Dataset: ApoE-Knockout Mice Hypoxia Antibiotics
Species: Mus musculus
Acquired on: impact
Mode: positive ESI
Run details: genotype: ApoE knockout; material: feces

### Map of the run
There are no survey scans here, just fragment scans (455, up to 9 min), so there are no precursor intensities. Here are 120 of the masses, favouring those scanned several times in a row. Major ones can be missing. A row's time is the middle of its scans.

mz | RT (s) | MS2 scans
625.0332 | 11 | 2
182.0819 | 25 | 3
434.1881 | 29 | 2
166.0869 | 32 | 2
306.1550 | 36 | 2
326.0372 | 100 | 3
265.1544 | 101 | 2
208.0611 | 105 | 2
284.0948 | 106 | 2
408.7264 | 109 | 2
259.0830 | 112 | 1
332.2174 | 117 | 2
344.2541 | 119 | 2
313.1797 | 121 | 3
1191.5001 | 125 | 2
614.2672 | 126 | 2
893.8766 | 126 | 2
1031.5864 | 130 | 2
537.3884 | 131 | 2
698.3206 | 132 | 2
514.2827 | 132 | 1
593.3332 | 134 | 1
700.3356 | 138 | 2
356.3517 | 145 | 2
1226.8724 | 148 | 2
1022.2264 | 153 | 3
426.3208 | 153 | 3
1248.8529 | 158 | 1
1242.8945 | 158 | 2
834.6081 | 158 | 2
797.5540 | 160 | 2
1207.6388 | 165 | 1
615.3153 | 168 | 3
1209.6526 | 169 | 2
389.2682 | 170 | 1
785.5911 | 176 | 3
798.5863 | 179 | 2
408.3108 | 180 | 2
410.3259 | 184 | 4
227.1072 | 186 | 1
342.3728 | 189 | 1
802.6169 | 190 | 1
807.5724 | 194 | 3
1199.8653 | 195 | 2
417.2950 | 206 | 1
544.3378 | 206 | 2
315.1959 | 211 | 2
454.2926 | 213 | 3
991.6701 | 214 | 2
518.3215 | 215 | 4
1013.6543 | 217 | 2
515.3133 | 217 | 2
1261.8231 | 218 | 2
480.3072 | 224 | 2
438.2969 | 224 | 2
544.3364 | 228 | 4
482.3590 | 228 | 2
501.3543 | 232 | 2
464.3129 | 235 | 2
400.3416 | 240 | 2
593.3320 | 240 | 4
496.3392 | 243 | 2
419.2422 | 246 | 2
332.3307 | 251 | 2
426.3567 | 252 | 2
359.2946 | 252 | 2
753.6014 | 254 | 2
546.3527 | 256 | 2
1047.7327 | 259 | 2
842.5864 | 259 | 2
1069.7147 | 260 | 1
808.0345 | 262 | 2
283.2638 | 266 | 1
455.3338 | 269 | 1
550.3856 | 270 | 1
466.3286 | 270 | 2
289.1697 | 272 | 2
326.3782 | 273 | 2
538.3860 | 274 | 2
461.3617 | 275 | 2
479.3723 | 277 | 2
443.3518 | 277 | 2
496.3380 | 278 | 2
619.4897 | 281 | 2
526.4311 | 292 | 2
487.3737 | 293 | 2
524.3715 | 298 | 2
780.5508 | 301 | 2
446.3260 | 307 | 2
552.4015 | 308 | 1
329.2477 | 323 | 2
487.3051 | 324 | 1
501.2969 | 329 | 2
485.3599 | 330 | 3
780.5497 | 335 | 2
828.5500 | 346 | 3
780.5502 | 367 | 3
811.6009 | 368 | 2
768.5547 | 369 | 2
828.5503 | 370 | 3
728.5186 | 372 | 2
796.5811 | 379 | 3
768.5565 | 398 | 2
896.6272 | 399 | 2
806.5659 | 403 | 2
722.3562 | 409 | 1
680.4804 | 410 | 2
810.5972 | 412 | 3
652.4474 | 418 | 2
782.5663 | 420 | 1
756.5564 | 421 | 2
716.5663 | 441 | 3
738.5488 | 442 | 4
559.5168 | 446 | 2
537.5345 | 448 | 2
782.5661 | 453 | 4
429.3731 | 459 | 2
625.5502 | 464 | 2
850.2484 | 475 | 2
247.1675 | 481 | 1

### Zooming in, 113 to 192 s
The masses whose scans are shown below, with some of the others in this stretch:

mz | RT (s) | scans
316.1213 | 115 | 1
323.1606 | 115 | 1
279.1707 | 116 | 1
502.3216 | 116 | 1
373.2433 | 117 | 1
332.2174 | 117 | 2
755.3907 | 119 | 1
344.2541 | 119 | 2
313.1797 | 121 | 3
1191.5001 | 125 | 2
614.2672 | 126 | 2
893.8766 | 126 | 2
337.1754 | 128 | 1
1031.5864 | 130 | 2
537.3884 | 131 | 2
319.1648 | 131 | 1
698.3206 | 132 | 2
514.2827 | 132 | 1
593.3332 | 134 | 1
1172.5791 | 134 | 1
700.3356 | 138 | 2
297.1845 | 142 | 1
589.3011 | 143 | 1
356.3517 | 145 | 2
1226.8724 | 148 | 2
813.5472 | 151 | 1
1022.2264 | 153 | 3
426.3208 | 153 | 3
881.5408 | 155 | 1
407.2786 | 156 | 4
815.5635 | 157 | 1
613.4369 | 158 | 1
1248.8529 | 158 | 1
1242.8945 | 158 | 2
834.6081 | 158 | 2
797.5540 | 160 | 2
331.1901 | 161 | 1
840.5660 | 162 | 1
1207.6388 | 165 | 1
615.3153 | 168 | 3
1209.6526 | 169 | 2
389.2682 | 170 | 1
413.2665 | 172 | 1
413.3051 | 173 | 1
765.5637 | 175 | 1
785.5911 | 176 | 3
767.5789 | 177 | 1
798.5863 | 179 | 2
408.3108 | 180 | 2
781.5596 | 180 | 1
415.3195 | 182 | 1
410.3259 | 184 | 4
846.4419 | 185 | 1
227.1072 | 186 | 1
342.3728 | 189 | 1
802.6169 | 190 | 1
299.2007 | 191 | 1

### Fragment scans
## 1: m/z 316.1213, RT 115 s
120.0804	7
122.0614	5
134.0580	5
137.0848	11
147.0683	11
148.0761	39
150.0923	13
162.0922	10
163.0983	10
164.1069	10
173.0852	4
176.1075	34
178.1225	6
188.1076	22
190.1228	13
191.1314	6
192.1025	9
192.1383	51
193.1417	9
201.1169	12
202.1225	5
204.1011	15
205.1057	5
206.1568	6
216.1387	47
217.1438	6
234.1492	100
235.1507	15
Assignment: By mass alone: 150.0923 C9H12NO+, 120.0804 C8H10N+. Ranked ion formulas (unconfirmed): C14H22NO5S+, score 0.20.

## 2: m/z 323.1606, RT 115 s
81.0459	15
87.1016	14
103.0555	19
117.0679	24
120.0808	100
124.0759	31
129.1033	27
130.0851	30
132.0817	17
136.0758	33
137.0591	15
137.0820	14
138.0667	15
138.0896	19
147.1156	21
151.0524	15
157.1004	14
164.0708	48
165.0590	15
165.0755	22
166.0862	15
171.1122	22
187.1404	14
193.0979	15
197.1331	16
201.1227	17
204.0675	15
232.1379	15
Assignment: Composition C16H23N2O5+; not identified further. A better scan would help confirm this. Confidence 0.91.
Annotated peaks: 120.0808 C8H10N+; 124.0759 C7H10NO+ (loss of C9H13NO4); 132.0817 C9H10N+ (loss of C7H13NO5); 136.0758 C8H10NO+ (loss of C8H13NO4); 137.0591 C8H9O2+ (loss of C8H14N2O3); 138.0667 C8H10O2+•; 157.1004 C12H13+ (loss of C4H10N2O5); 164.0708 C9H10NO2+ (loss of C7H13NO3); 166.0862 C9H12NO2+ (loss of C7H11NO3); 171.1122 C8H15N2O2+ (loss of C8H8O3); 193.0979 C10H13N2O2+ (loss of C6H10O3); 197.1331 C15H17+ (loss of CH6N2O5); 201.1227 C9H17N2O3+ (loss of C7H6O2); 204.0675 C14H8N2+•

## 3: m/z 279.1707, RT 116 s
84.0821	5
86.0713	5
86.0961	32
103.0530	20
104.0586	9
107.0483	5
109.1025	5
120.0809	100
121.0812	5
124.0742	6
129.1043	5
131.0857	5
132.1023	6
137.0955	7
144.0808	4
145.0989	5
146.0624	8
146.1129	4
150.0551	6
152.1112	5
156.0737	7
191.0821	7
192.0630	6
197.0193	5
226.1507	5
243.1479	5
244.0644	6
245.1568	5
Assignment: [M+H]+ of C15H22N2O3; a weak lead is Phenylalanylisoleucine, CCC(C)C(NC(=O)C(N)Cc1ccccc1)C(=O)O or something close to it. Confidence 0.59. Class: Carboxylic acids and derivatives.
Annotated peaks: 86.0961 C5H12N+ (loss of C10H11NO3); 107.0483 C7H7O+ (loss of C8H16N2O2); 120.0809 C8H10N+ (loss of C7H13NO3); 131.0857 C10H11+ (loss of C5H12N2O3); 132.1023 C6H14NO2+ (loss of C9H9NO); 137.0955 C9H13O+ (loss of C6H10N2O2); 144.0808 C10H10N+ (loss of C5H13NO3); 150.0551 C8H8NO2+ (loss of C7H15NO); 191.0821 C10H11N2O2+ (loss of C5H12O); 243.1479 C15H19N2O+ (loss of 2 H2O)

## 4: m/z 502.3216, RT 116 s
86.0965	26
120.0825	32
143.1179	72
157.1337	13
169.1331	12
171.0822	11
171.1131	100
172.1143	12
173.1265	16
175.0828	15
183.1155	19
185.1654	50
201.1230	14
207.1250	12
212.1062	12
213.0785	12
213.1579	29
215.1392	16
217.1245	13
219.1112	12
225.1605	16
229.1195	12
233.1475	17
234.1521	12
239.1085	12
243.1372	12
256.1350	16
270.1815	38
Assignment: Best ion formula, uncertain: C23H44N5O7+. Confidence 0.75.
Annotated peaks: 86.0965 C5H12N+; 143.1179 C7H15N2O+; 157.1337 C8H17N2O+; 169.1331 C9H17N2O+; 171.1131 C8H15N2O2+; 175.0828 C5H11N4O3+; 185.1654 C10H21N2O+; 201.1230 C9H17N2O3+; 207.1250 C10H15N4O+; 212.1062 C14H14NO+; 213.0785 C13H11NO2+•; 215.1392 C10H19N2O3+; 225.1605 C12H21N2O2+; 229.1195 C10H17N2O4+; 243.1372 C16H19O2+; 270.1815 C13H24N3O3+

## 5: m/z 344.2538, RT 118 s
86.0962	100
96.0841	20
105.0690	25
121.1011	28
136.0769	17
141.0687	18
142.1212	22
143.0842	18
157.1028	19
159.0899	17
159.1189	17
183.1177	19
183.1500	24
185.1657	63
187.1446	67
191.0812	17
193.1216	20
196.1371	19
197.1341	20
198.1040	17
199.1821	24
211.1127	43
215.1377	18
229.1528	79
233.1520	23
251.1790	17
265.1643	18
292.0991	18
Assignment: Best ion formula, uncertain: C17H34N3O4+. A better scan would help confirm this.

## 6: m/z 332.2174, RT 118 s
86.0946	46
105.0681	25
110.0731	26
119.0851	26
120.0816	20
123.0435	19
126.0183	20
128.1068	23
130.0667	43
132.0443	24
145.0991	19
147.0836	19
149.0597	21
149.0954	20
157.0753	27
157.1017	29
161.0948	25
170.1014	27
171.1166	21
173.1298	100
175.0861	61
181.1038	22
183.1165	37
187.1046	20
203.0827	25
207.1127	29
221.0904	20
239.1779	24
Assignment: Best ion formula, uncertain: C15H30N3O5+. A better scan would help confirm this.

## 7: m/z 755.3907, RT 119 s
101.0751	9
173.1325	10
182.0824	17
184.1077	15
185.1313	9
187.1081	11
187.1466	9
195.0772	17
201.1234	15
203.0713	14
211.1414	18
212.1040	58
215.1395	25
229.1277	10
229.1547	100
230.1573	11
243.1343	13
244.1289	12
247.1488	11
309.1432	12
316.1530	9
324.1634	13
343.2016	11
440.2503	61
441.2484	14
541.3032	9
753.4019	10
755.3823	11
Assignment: C33H55N8O12+; most likely C33H54N8O12 as [M+H]+. No structure assigned. A better scan would help confirm this. Confidence 0.82.
Annotated peaks: 173.1325 C13H17+; 184.1077 C8H14N3O2+; 187.1081 C8H15N2O3+; 195.0772 C9H11N2O3+; 201.1234 C9H17N2O3+; 203.0713 C12H11O3+; 215.1395 C10H19N2O3+; 229.1277 C7H15N7O2+•; 229.1547 C11H21N2O3+; 244.1289 C10H18N3O4+; 247.1488 C19H19+; 324.1634 C9H22N7O6+; 343.2016 C20H27N2O3+

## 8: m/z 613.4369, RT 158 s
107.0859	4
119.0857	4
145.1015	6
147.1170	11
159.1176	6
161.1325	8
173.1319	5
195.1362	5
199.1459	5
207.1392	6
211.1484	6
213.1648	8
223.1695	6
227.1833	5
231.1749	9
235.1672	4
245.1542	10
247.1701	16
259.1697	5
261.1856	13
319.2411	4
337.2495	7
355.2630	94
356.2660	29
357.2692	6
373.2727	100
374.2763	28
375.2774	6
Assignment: By mass alone: 173.1319 C13H17+, 161.1325 C12H17+, 159.1176 C12H15+, 147.1170 C11H15+, 145.1015 C11H13+.

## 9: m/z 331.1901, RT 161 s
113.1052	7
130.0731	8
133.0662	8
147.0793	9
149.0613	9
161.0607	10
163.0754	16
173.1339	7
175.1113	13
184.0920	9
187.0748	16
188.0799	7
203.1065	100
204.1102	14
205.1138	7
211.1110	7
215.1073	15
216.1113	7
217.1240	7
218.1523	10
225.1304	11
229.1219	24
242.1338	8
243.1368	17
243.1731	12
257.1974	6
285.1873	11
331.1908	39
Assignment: C20H27O4+; most likely C20H26O4 as [M+H]+. No structure assigned. Confidence 0.73.
Candidates for C20H26O4 [M+H]+, with the chance of each: CC(C)c1cc2c(cc1O)C(=O)CC1C(C)(C(=O)O)CCCC21C (0.15); CC(C)c1cc(O)c2c(c1)C(=O)CC1C(C)(C(=O)O)CCCC21C (in silico) (0.03); not listed (0.82)
Annotated peaks: 161.0607 C10H9O2+ (loss of C10H18O2); 163.0754 C10H11O2+ (loss of C10H16O2); 175.1113 C12H15O+ (loss of C8H12O3); 187.0748 C12H11O2+ (loss of C8H16O2); 203.1065 C13H15O2+ (loss of C7H12O2); 211.1110 C15H15O+ (loss of C5H12O3); 215.1073 C14H15O2+ (loss of C6H12O2); 229.1219 C15H17O2+ (loss of C5H10O2); 243.1368 C16H19O2+ (loss of C4H8O2); 243.1731 C17H23O+ (loss of C3H4O3); 331.1908 C20H27O4+ precursor

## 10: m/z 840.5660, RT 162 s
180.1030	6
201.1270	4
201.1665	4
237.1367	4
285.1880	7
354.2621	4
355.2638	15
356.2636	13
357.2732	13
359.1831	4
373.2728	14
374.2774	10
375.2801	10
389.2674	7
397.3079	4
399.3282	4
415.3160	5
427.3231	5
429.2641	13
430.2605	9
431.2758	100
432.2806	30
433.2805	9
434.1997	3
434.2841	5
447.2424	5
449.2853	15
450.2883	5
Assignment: Composition C48H80NaO10+; not identified further. What was isolated is the M+1 isotope of that ion. Confidence 0.98.

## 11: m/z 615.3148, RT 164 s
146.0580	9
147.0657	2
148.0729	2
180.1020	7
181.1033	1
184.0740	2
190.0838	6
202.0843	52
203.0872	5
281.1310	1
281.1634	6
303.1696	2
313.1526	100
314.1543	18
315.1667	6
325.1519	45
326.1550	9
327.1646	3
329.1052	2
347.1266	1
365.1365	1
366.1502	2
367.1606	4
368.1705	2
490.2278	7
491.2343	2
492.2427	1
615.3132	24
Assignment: Likely Urobilinogen, CCC1=C(C)C(Cc2[nH]c(Cc3[nH]c(CC4NC(=O)C(C)=C4CC)c(C)c3CCC(=O)O)c(CCC(=O)O)c2C)NC1=O (C33H44N4O6, [M+Na]+). Confidence 0.72.
Candidates for C33H44N4O6 [M+Na]+, with the chance of each: Urobilinogen, CCC1=C(C)C(Cc2[nH]c(Cc3[nH]c(CC4NC(=O)C(C)=C4CC)c(C)c3CCC(=O)O)c(CCC(=O)O)c2C)NC1=O (0.72); CCC1=C(C)C(Cc2[nH]c(Cc3[nH]c(CC4NC(=O)C(CC)=C4C)c(C)c3CCC(=O)O)c(CCC(=O)O)c2C)NC1=O (0.08); not listed (0.20)
Annotated peaks: 146.0580 C7H9NNaO+; 180.1020 C10H14NO2+; 190.0838 C9H13NNaO2+; 202.0843 C10H13NNaO2+; 313.1526 C16H22N2NaO3+; 615.3132 C33H44N4NaO6+ precursor

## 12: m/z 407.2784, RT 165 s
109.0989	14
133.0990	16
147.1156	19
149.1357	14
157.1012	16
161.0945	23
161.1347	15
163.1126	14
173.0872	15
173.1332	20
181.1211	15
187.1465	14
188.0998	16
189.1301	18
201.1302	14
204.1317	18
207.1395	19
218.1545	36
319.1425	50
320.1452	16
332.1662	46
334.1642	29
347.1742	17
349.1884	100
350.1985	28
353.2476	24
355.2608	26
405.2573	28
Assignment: Best ion formula, uncertain: C24H39O5+. Much of the strong signal is not assigned to this ion.

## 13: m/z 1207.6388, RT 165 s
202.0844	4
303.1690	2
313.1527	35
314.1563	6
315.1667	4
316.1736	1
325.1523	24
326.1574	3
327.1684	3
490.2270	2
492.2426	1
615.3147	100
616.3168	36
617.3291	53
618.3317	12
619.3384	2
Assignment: Appears at about the same time as scan 11, and the two masses fit one molecule, C33H44N4O6, as [M+Na]+ there and [2M+Na]+ here. The ion is then C66H88N8NaO12+.

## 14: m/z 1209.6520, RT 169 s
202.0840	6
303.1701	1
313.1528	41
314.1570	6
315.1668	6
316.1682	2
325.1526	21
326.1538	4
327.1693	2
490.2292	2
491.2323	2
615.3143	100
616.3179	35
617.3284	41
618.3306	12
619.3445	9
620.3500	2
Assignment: Best ion formula, uncertain: C66H88N8NaO12+. What was isolated is the M+2 isotope of that ion.

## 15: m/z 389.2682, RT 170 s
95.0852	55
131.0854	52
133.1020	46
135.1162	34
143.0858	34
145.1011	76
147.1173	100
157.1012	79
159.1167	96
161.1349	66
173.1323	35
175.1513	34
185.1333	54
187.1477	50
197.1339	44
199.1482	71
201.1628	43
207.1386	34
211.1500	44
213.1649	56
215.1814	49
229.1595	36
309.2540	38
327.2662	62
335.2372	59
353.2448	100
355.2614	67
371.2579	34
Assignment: Composition C24H37O4+; not identified further. Confidence 1.00. Class: Steroids and steroid derivatives.
Annotated peaks: 95.0852 C7H11+; 131.0854 C10H11+; 133.1020 C10H13+; 135.1162 C10H15+; 143.0858 C11H11+; 145.1011 C11H13+; 147.1173 C11H15+; 157.1012 C12H13+; 159.1167 C12H15+; 173.1323 C13H17+; 185.1333 C14H17+; 187.1477 C14H19+; 199.1482 C15H19+ (loss of C9H18O4); 201.1628 C15H21+ (loss of C9H16O4); 207.1386 C13H19O2+ (loss of C11H18O2); 213.1649 C16H21+ (loss of C8H16O4); 229.1595 C16H21O+ (loss of C8H16O3); 335.2372 C24H31O+ (loss of 3 H2O); 371.2579 C24H35O3+ (loss of H2O)

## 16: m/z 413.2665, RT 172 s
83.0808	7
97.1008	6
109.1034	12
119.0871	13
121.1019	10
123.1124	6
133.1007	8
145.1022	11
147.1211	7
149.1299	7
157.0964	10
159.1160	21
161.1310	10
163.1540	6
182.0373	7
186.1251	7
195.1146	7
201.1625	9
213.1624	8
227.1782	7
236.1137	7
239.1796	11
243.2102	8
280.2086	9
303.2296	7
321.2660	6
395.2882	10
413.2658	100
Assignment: C24H38NaO4+; most likely C24H38O4 as [M+Na]+. No structure assigned.

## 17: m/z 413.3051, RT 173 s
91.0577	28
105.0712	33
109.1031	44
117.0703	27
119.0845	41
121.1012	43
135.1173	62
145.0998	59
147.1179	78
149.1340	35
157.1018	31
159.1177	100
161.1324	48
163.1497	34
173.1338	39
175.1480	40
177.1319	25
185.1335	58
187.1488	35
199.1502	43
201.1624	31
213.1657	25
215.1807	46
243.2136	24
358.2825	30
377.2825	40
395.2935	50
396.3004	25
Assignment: Composition C27H41O3+; not identified further.

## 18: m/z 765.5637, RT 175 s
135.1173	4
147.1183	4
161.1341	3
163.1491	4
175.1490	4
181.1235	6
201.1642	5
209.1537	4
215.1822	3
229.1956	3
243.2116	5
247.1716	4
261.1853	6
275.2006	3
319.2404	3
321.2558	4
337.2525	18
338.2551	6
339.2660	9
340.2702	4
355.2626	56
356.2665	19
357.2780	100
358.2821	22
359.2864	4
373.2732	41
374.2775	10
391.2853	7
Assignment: Best ion formula, uncertain: C48H77O7+. Confidence 0.90. Class: Steroids and steroid derivatives. A better scan would help confirm this.
Annotated peaks: 135.1173 C10H15+; 201.1642 C15H21+; 209.1537 C13H21O2+; 243.2116 C18H27+; 261.1853 C17H25O2+; 337.2525 C24H33O+; 355.2626 C24H35O2+; 357.2780 C24H37O2+; 373.2732 C24H37O3+; 391.2853 C24H39O4+

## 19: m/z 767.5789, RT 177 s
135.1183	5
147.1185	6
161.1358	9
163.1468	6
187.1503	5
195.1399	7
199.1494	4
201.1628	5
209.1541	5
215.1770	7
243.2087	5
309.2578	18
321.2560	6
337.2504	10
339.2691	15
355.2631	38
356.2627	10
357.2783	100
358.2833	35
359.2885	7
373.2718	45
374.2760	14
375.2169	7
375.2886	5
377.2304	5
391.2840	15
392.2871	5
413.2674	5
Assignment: [M+H]+ of C48H78O7; a weak lead is CC(CCC(=O)OC1CCC2(C)C(C1)CC(O)C1C2CCC2(C)C(C(C)CCC(=O)O)CCC12)C1CCC2C3C(O)CC4CC(O)CCC4(C)C3CCC12C or something close to it. Confidence 0.52.
Candidates for C48H78O7 [M+H]+, with the chance of each: CC(CCC(=O)OC1CCC2(C)C(CCC3C2CC(O)C2(C)C(C(C)CCC(=O)O)CCC32)C1)C1CCC2C3CCC4CC(O)CCC4(C)C3CC(O)C12C (0.10); CC(CCC(=O)OC1CCC2(C)C(C1)CC(O)C1C2CCC2(C)C(C(C)CCC(=O)O)CCC12)C1CCC2C3C(O)CC4CC(O)CCC4(C)C3CCC12C (0.10); CC(CCC(=O)O)C1CCC2C3C(O)CC4CC(OC(=O)CCC(C)C5CCC6C7CCC8CC(O)CCC8(C)C7CC(O)C56C)CCC4(C)C3CCC12C (0.04); CC(CCC(=O)OC1CCC2(C)C(CCC3C2CC(O)C2(C)C(C(C)CCC(=O)O)CCC32)C1)C1CCC2C3C(O)CC4CC(O)CCC4(C)C3CCC12C (0.03); not listed (0.73)
Annotated peaks: 199.1494 C15H19+; 201.1628 C15H21+; 209.1541 C13H21O2+; 309.2578 C23H33+; 321.2560 C24H33+; 339.2691 C24H35O+; 355.2631 C24H35O2+; 357.2783 C24H37O2+; 373.2718 C24H37O3+; 375.2169 C22H31O5+; 375.2886 C24H39O3+; 377.2304 C22H33O5+; 391.2840 C24H39O4+; 413.2674 C26H37O4+

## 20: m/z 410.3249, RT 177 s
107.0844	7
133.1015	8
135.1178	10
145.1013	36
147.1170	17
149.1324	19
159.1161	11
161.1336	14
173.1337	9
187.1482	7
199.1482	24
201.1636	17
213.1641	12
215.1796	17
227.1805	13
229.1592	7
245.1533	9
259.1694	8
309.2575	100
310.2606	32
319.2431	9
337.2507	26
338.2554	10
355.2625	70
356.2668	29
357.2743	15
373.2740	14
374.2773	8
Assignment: [M+NH4]+ of C24H40O4; a weak lead is Deoxycholic acid, CC(CCC(=O)O)C1CCC2C3CCC4CC(O)CCC4(C)C3CC(O)C12C or something close to it. Confidence 0.65.
Candidates for C24H40O4 [M+NH4]+, with the chance of each: Deoxycholic acid, CC(CCC(=O)O)C1CCC2C3CCC4CC(O)CCC4(C)C3CC(O)C12C (0.06); CC(CCC(=O)O)C1CCC2C3CCC4CC(O)CCC4(C)C3C(O)CC12C (0.05); 11beta,12beta-Dihydroxy-5beta-cholan-24-oic Acid, CC(CCC(=O)O)C1CCC2C3CCC4CCCCC4(C)C3C(O)C(O)C12C (0.04); 3-keto Petromyzonol, CC(CCCO)C1CCC2C3C(O)CC4CC(=O)CCC4(C)C3CC(O)C12C (0.04); CC(CCC(=O)O)C1CC(O)C2C3CCC4CC(O)CCC4(C)C3CCC12C (0.03); not listed (0.78)
Annotated peaks: 133.1015 C10H13+; 135.1178 C10H15+; 145.1013 C11H13+; 147.1170 C11H15+; 149.1324 C11H17+; 159.1161 C12H15+; 187.1482 C14H19+; 199.1482 C15H19+; 201.1636 C15H21+; 213.1641 C16H21+; 215.1796 C16H23+; 309.2575 C23H33+

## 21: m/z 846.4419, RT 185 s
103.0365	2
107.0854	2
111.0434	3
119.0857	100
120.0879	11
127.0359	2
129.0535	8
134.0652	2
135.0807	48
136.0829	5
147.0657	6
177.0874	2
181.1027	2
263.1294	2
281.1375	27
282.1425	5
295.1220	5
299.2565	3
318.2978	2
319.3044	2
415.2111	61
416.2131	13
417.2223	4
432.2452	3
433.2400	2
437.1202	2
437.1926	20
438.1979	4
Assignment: Best ion formula, uncertain: C48H64NO12+. Another ion of the same compound would help confirm this. Confidence 0.69.
Annotated peaks: 119.0857 C9H11+; 135.0807 C9H11O+; 147.0657 C6H11O4+; 281.1375 C15H21O5+; 415.2111 C24H31O6+; 437.1926 C33H25O+

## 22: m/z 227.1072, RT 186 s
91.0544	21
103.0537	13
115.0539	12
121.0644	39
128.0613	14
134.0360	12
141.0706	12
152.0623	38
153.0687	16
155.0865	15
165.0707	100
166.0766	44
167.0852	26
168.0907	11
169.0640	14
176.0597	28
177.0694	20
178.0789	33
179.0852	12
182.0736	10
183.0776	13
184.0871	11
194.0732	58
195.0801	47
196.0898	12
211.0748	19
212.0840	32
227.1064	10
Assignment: [M+H]+ of C15H14O2; best candidate, uncertain: Pinosylvin methyl ether, COc1cc(O)cc(C=Cc2ccccc2)c1. Confidence 0.62. Class: Stilbenes.
Candidates for C15H14O2 [M+H]+, with the chance of each: Pinosylvin methyl ether, COc1cc(O)cc(C=Cc2ccccc2)c1 (0.62); 5-methoxy-2-[(E)-2-phenylethenyl]phenol, COc1ccc(C=Cc2ccccc2)c(O)c1 (0.06); not listed (0.32)
Annotated peaks: 91.0544 C7H7+ (loss of C8H8O2); 103.0537 C8H7+ (loss of C7H8O2); 115.0539 C9H7+ (loss of C6H8O2); 121.0644 C8H9O+ (loss of C7H6O); 128.0613 C10H8+•; 134.0360 C8H6O2+•; 141.0706 C11H9+ (loss of C4H6O2); 152.0623 C12H8+•; 155.0865 C12H11+ (loss of C3H4O2); 165.0707 C13H9+ (loss of C2H6O2); 167.0852 C13H11+ (loss of C2H4O2); 169.0640 C12H9O+ (loss of C3H6O); 177.0694 C14H9+; 194.0732 C14H10O+•; 195.0801 C14H11O+ (loss of CH4O); 211.0748 C14H11O2+ (loss of CH4); 212.0840 C14H12O2+•; 227.1064 C15H15O2+ precursor

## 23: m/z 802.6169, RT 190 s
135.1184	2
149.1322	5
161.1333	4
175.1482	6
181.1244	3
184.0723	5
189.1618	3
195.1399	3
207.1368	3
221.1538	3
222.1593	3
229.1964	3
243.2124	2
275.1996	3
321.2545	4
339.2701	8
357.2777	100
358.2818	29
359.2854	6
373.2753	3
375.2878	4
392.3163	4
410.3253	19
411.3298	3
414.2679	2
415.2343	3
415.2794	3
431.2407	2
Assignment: [2M+NH4]+ of C24H40O4; a weak lead is Deoxycholic acid, CC(CCC(=O)O)C1CCC2C3CCC4CC(O)CCC4(C)C3CC(O)C12C or something close to it. Confidence 0.51. Class: Steroids and steroid derivatives. Another ion of the same compound would help confirm this.
Annotated peaks: 149.1322 C11H17+; 175.1482 C13H19+; 339.2701 C24H35O+; 357.2777 C24H37O2+; 392.3163 C24H42NO3+; 410.3253 C24H44NO4+

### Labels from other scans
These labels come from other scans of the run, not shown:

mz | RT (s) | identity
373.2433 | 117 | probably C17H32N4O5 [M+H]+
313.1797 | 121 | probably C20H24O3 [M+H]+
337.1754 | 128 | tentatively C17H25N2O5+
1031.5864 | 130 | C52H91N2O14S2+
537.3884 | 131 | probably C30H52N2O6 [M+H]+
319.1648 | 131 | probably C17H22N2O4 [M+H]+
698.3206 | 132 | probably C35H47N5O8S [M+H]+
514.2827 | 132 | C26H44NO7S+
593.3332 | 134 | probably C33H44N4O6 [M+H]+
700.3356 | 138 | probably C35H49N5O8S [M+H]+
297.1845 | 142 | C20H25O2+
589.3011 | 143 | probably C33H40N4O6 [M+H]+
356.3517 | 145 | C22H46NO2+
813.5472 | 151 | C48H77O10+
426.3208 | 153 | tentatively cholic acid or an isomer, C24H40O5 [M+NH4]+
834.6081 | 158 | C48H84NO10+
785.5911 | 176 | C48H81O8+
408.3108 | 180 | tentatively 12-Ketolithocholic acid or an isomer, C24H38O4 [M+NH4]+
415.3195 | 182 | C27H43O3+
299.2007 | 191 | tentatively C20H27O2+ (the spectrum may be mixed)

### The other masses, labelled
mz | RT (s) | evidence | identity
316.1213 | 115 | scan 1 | unlabelled
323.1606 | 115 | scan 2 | probably C16H23N2O5+
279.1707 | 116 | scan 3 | tentatively Phenylalanylisoleucine or an isomer, C15H22N2O3 [M+H]+
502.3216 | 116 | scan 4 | tentatively C23H44N5O7+
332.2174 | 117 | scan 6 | tentatively C15H30N3O5+
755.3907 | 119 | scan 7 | probably C33H54N8O12 [M+H]+
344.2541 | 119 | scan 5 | tentatively C17H34N3O4+
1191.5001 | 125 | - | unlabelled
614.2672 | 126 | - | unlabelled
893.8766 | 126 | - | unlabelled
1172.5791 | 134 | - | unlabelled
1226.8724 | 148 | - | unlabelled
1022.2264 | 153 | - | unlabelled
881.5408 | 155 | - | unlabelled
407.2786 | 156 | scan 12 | tentatively C24H39O5+ (the spectrum may be mixed)
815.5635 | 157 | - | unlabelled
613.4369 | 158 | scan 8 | unlabelled
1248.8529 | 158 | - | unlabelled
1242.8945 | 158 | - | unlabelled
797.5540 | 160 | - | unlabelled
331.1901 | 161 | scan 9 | probably C20H26O4 [M+H]+
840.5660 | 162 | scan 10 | perhaps an isotope peak of C48H80NaO10+
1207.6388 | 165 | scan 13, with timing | probably [2M+Na]+ of the molecule that gives 615.3153 (likely Urobilinogen)
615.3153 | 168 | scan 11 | likely Urobilinogen, C33H44N4O6 [M+Na]+
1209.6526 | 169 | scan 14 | perhaps an isotope peak of C66H88N8NaO12+
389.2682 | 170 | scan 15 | C24H37O4+
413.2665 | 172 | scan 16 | probably C24H38O4 [M+Na]+
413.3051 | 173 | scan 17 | probably C27H41O3+
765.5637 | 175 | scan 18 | tentatively C48H77O7+
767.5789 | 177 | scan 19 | tentatively CC(CCC(=O)OC1CCC2(C)C(C1)CC(O)C1C2CCC2(C)C(C(C)CCC(=O)O)CCC12)C1CCC2C3C(O)CC4CC(O)CCC4(C)C3CCC12C or an isomer, C48H78O7 [M+H]+
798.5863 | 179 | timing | probably [2M+NH4]+ of the molecule that gives 408.3108 (tentatively 12-Ketolithocholic acid or an isomer)
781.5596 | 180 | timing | probably [2M+H]+ of the molecule that gives 408.3108 (tentatively 12-Ketolithocholic acid or an isomer)
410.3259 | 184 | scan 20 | tentatively Deoxycholic acid or an isomer, C24H40O4 [M+NH4]+
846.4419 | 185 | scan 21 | tentatively C48H64NO12+
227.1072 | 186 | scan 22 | tentatively Pinosylvin methyl ether, C15H14O2 [M+H]+
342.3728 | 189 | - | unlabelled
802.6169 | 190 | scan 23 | tentatively Deoxycholic acid or an isomer, C24H40O4 [2M+NH4]+

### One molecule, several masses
- At 168 s, 2 masses probably come from one molecule, likely Urobilinogen (C33H44N4O6): 615.3153 [M+Na]+ and 1207.6388 [2M+Na]+.
- At 180 s, 3 masses probably come from one molecule, tentatively 12-Ketolithocholic acid or an isomer (C24H38O4): 408.3108 [M+NH4]+, 781.5596 [2M+H]+ and 798.5863 [2M+NH4]+.